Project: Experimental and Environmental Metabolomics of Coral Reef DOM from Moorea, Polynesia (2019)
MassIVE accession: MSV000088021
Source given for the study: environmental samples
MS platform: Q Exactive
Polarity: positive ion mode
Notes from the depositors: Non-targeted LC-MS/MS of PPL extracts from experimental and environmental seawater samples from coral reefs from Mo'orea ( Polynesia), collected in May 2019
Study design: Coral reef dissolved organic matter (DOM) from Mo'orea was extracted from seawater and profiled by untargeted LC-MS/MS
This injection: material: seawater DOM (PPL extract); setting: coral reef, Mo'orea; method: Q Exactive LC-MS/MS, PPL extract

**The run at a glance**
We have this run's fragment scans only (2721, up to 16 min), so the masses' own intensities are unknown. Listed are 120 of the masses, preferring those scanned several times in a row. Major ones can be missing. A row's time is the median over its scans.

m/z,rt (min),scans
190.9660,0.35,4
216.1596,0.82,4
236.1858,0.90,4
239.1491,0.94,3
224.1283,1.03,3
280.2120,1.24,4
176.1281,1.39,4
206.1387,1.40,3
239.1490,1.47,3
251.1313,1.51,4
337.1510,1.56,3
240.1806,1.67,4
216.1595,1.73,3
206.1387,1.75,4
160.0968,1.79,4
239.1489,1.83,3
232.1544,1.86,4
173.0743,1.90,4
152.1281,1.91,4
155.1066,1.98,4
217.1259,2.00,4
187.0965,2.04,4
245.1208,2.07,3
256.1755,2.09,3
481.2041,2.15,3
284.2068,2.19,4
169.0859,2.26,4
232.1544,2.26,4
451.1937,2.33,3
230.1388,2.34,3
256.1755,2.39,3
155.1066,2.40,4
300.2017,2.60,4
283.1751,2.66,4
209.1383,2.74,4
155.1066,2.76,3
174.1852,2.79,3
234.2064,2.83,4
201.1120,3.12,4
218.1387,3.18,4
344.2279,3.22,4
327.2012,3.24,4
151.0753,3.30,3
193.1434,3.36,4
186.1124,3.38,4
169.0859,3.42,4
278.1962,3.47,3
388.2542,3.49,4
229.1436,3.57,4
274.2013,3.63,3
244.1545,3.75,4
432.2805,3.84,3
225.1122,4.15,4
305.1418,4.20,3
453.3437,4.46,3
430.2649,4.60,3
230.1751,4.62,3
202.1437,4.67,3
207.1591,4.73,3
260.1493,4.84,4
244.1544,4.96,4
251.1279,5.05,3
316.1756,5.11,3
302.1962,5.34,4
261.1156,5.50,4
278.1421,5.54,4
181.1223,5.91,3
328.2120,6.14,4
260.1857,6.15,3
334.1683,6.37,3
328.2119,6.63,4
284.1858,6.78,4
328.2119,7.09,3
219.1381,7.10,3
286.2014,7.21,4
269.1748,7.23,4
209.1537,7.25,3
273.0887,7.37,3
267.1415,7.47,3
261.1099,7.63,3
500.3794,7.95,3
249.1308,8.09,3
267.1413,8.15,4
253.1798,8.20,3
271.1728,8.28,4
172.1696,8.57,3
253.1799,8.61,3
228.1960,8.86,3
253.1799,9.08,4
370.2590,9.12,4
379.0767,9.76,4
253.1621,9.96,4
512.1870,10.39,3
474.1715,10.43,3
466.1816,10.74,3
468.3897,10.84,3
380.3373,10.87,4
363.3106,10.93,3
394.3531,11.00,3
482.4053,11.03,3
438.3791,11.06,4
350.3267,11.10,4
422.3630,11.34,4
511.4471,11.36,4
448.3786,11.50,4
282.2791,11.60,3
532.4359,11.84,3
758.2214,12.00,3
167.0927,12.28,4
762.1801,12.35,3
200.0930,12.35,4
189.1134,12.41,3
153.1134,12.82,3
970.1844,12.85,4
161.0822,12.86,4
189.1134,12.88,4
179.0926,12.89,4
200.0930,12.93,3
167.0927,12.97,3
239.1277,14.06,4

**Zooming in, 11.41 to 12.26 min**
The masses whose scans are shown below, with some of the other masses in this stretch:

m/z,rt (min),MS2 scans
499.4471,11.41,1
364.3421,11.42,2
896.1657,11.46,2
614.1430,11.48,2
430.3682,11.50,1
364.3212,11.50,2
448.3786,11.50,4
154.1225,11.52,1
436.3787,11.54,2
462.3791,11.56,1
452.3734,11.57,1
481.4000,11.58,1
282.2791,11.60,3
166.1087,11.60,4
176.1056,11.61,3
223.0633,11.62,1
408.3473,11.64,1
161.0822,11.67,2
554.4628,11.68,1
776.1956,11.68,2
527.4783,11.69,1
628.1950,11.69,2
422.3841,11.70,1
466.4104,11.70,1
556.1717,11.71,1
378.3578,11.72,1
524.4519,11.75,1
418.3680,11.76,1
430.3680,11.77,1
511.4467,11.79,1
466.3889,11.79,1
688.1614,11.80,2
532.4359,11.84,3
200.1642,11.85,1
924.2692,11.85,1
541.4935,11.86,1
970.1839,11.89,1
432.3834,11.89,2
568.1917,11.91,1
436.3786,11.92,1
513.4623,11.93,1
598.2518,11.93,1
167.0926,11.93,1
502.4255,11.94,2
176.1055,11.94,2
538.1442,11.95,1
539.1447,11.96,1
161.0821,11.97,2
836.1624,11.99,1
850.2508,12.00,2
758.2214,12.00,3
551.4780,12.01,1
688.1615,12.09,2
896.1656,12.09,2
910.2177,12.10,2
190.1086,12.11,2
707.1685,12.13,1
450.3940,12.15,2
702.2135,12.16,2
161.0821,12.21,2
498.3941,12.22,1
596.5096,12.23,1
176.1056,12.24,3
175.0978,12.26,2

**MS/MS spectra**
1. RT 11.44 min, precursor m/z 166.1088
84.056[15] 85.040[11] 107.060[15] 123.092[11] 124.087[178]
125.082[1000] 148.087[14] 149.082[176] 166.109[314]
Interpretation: The ion is C7H12N5+.
Peak formulas, by exact mass: 166.109 precursor | 149.082 C7H9N4+ | 125.082 C5H9N4+ | 124.087 C6H10N3+

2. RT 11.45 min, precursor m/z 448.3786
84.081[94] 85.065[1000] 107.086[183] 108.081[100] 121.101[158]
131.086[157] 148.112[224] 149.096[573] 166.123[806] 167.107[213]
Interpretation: The ion is C28H50NO3+.
Peak formulas, by exact mass: 167.107 C10H15O2+ | 166.123 C10H16NO+ | 149.096 C10H13O+ | 148.112 C10H14N+ | 131.086 C10H11+ | 108.081 C7H10N+ | 107.086 C8H11+ | 85.065 C5H9O+ | 84.081 C5H10N+

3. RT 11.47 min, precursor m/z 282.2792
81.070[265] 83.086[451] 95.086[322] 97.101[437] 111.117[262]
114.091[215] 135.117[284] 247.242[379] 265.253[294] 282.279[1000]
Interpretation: The ion is C18H36NO+. Class: Fatty Acyls.
Peak formulas, by exact mass: 282.279 precursor | 265.253 C18H33O+ | 247.242 C18H31+ | 135.117 C10H15+ | 114.091 C6H12NO+ | 111.117 C8H15+ | 97.101 C7H13+ | 95.086 C7H11+ | 83.086 C6H11+ | 81.070 C6H9+

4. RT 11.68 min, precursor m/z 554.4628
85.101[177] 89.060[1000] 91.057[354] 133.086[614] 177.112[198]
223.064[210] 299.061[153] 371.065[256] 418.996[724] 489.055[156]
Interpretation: [M+NH4]+ of C29H60O8; a weak lead is CCCCCCCCCCCCCCCOCCOCCOCCOCCOCCOCCOCCO or something close to it.

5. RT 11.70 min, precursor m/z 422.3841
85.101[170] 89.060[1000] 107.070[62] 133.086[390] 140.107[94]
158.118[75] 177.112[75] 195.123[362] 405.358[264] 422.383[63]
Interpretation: [M+NH4]+ of C23H48O5; a weak lead is 2-[2-[2-(2-pentadecoxyethoxy)ethoxy]ethoxy]ethanol, CCCCCCCCCCCCCCCOCCOCCOCCOCCO or something close to it. Class: Organooxygen compounds.
Peak formulas, by exact mass: 422.383 precursor | 405.358 C23H49O5+ | 195.123 C8H19O5+ | 158.118 C8H16NO2+ | 107.070 C4H11O3+ | 85.101 C6H13+

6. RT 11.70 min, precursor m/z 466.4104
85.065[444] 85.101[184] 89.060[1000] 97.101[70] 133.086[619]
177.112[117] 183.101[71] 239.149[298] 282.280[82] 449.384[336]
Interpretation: [M+NH4]+ of C25H52O6; a weak lead is CCCCCCCCCCCCCCCOCCOCCOCCOCCOCCO or something close to it. Class: Organooxygen compounds.
Structure candidates for C25H52O6 [M+NH4]+, most likely first: CCCCCCCCCCCCCCCOCCOCCOCCOCCOCCO 0.27 | none of these 0.73
Peak formulas, by exact mass: 449.384 C25H53O6+ | 239.149 C10H23O6+ | 183.101 C10H15O3+ | 97.101 C7H13+ | 85.101 C6H13+ | 85.065 C5H9O+

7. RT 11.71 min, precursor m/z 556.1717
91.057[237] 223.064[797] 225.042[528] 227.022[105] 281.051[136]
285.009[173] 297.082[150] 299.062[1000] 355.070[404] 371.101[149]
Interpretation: No annotation.

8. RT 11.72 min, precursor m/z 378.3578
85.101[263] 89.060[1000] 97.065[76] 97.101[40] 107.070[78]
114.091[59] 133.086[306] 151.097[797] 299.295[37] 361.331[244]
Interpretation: [M+NH4]+ of C21H44O4; a weak lead is 2-[2-(2-pentadecoxyethoxy)ethoxy]ethanol, CCCCCCCCCCCCCCCOCCOCCOCCO or something close to it. Class: Organooxygen compounds.
Peak formulas, by exact mass: 361.331 C21H45O4+ | 151.097 C6H15O4+ | 107.070 C4H11O3+ | 97.065 C6H9O+ | 85.101 C6H13+

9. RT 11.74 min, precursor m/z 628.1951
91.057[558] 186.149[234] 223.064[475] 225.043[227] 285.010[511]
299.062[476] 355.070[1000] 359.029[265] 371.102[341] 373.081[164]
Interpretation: Likely siloxane background ion.

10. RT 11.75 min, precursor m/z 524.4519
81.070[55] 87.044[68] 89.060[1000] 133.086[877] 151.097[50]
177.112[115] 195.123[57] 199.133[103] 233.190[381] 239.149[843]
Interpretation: Ion C28H62NO7+, likely [M+NH4]+ of C28H58O7; structure open.
Structure candidates for C28H58O7 [M+NH4]+, most likely first: CCCCCCCCCCCCCCCCOCCOCCOCCOCCOCCOCCO 0.24 | CCCCCCCCCCCCCCCCC(O)COCCOCCOCCOCCOCCO (in silico) 0.03 | none of these 0.73
Peak formulas, by exact mass: 239.149 C10H23O6+ | 233.190 C16H25O+ | 199.133 C11H19O3+ | 195.123 C8H19O5+ | 151.097 C6H15O4+ | 87.044 C4H7O2+ | 81.070 C6H9+

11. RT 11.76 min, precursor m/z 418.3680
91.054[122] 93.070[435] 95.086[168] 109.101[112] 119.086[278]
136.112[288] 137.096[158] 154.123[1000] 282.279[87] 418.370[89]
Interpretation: Tentative composition C27H48NO2+.
Peak formulas, by exact mass: 418.370 precursor | 282.279 C18H36NO+ | 154.123 C9H16NO+ | 137.096 C9H13O+ | 136.112 C9H14N+ | 119.086 C9H11+ | 109.101 C8H13+ | 95.086 C7H11+ | 93.070 C7H9+ | 91.054 C7H7+

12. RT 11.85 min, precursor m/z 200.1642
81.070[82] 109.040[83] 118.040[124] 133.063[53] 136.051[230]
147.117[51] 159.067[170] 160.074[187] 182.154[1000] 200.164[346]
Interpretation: Ion C11H22NO2+, likely [M+H]+ of C11H21NO2; structure open.
Peak formulas, by exact mass: 200.164 precursor | 182.154 C11H20NO+ | 147.117 C11H15+ | 81.070 C6H9+

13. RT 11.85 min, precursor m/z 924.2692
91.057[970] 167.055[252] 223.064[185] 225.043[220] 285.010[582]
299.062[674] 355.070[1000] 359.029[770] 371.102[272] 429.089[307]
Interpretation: Likely siloxane background ion.

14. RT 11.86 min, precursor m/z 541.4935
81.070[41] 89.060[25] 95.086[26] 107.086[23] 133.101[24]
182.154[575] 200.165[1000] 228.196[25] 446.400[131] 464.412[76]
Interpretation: Tentative composition C32H65N2O4+. Class: Fatty Acyls.
Peak formulas, by exact mass: 446.400 C29H52NO2+ | 200.165 C11H22NO2+ | 182.154 C11H20NO+ | 81.070 C6H9+

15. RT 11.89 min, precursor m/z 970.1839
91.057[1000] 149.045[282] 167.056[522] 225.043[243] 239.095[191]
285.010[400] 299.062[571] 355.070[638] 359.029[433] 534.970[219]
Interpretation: Likely siloxane background ion.

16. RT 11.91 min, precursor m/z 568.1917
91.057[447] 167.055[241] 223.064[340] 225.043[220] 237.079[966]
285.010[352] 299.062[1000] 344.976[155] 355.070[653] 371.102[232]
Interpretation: Unassigned.

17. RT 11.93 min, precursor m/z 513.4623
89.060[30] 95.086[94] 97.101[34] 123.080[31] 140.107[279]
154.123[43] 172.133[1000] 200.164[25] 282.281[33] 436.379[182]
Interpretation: Formula candidates: C30H61N2O4+, score 0.89. If C30H61N2O4+: assigned product ions: 436.379 C27H50NO3+, 172.133 C9H18NO2+, 154.123 C9H16NO+, 140.107 C8H14NO+, 95.086 C7H11+.

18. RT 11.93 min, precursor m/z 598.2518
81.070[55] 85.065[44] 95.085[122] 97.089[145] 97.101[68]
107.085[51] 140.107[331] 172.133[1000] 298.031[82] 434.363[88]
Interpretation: Fragments with one fitting formula: 172.133 C9H18NO2+, 140.107 C8H14NO+, 107.085 C8H11+, 97.101 C7H13+, 95.085 C7H11+, 81.070 C6H9+.

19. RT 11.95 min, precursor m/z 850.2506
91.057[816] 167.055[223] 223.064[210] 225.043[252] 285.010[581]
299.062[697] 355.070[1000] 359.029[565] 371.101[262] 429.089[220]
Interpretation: Likely siloxane background ion.

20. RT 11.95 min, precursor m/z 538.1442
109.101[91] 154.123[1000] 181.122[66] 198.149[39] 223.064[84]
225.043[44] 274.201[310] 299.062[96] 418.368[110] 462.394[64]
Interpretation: Likely siloxane background ion. A better scan would help confirm this.

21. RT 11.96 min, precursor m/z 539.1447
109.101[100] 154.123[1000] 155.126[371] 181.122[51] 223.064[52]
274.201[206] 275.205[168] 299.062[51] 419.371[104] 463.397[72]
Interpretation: Fragments with one fitting formula: 154.123 C9H16NO+, 109.101 C8H13+.

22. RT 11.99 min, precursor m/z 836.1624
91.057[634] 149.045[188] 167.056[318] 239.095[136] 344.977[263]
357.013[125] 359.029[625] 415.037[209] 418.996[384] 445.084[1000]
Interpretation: Fragments with one fitting formula: 149.045 C5H9O5+.

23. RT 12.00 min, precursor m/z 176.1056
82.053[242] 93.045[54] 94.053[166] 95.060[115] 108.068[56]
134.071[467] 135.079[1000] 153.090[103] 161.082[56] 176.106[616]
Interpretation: Fragments with one fitting formula: 161.082 C8H9N4+, 134.071 C7H8N3+.

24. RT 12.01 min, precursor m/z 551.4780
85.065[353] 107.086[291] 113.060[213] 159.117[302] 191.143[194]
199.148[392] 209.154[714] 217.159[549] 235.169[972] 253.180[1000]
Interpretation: Fragments with one fitting formula: 159.117 C12H15+, 113.060 C6H9O2+, 107.086 C8H11+, 85.065 C5H9O+.

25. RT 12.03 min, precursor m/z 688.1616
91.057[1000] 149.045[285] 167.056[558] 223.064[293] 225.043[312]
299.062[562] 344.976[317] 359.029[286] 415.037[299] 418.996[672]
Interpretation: Likely siloxane background ion.

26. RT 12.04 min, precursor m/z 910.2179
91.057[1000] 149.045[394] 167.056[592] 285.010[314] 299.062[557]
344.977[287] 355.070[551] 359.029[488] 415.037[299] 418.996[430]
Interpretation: Likely siloxane background ion.

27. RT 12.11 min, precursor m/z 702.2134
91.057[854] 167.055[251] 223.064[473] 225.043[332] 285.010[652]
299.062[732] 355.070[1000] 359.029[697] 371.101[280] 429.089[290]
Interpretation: Likely siloxane background ion.

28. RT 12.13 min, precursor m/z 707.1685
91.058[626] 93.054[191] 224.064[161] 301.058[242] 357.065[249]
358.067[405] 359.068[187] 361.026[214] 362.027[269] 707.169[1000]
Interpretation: Formula candidates: C30H35N4O12S2+, score 0.10. Fragments with one fitting formula: 93.054 C3H9O3+.

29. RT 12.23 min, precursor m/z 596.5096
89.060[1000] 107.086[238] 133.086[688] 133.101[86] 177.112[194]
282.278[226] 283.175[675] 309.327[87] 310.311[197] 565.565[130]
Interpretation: Ion C32H70NO8+, likely [M+NH4]+ of C32H66O8; structure open.
Structure candidates for C32H66O8 [M+NH4]+, most likely first: CCCCCCCCCCCCCCCCCCOCCOCCOCCOCCOCCOCCOCCO 0.38 | none of these 0.62
Peak formulas, by exact mass: 310.311 C20H40NO+ | 283.175 C12H27O7+ | 107.086 C8H11+

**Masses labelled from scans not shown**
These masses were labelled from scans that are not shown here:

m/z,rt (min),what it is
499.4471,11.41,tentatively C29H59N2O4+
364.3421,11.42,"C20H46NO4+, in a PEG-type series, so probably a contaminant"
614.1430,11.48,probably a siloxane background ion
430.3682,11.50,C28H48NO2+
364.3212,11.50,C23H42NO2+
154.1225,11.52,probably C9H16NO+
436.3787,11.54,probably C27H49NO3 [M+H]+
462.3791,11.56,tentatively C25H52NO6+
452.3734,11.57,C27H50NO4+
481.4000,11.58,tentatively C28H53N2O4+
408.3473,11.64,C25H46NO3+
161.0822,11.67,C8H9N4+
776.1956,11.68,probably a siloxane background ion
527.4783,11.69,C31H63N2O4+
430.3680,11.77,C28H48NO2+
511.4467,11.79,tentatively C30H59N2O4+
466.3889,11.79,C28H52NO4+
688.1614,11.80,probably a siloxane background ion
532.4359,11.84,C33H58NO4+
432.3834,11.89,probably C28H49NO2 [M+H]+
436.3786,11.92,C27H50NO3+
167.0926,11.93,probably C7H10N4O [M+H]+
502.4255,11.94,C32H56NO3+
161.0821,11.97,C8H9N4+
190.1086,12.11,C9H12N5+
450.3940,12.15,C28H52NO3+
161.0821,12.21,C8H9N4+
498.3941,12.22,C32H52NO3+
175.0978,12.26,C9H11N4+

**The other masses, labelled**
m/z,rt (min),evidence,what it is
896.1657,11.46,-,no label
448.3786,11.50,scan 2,C28H50NO3+
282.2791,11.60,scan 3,C18H36NO+
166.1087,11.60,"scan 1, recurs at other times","C7H12N5+ (perhaps background, or a peak's tail)"
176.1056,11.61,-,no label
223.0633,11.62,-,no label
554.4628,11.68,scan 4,"tentatively CCCCCCCCCCCCCCCOCCOCCOCCOCCOCCOCCOCCO or an isomer, C29H60O8 [M+NH4]+, usually a lab contaminant"
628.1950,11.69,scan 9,probably a siloxane background ion
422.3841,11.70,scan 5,"tentatively 2-[2-[2-(2-pentadecoxyethoxy)ethoxy]ethoxy]ethanol or an isomer, C23H48O5 [M+NH4]+, usually a lab contaminant"
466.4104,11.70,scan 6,"tentatively CCCCCCCCCCCCCCCOCCOCCOCCOCCOCCO or an isomer, C25H52O6 [M+NH4]+, usually a lab contaminant"
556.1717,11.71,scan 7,no label
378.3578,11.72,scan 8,"tentatively 2-[2-(2-pentadecoxyethoxy)ethoxy]ethanol or an isomer, C21H44O4 [M+NH4]+, usually a lab contaminant"
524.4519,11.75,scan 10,probably C28H58O7 [M+NH4]+
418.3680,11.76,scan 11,tentatively C27H48NO2+
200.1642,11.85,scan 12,probably C11H21NO2 [M+H]+
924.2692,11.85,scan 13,probably a siloxane background ion
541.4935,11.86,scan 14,tentatively C32H65N2O4+
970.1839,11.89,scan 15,probably a siloxane background ion
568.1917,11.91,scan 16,no label
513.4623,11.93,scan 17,no label
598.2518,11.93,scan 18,no label
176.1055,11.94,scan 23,no label
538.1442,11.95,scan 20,probably a siloxane background ion
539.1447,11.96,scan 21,no label
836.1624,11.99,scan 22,no label
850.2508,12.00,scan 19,probably a siloxane background ion
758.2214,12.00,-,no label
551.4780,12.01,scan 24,no label
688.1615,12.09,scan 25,probably a siloxane background ion
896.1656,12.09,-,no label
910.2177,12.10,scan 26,probably a siloxane background ion
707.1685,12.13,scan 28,no label
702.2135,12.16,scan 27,probably a siloxane background ion
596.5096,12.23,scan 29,probably C32H66O8 [M+NH4]+
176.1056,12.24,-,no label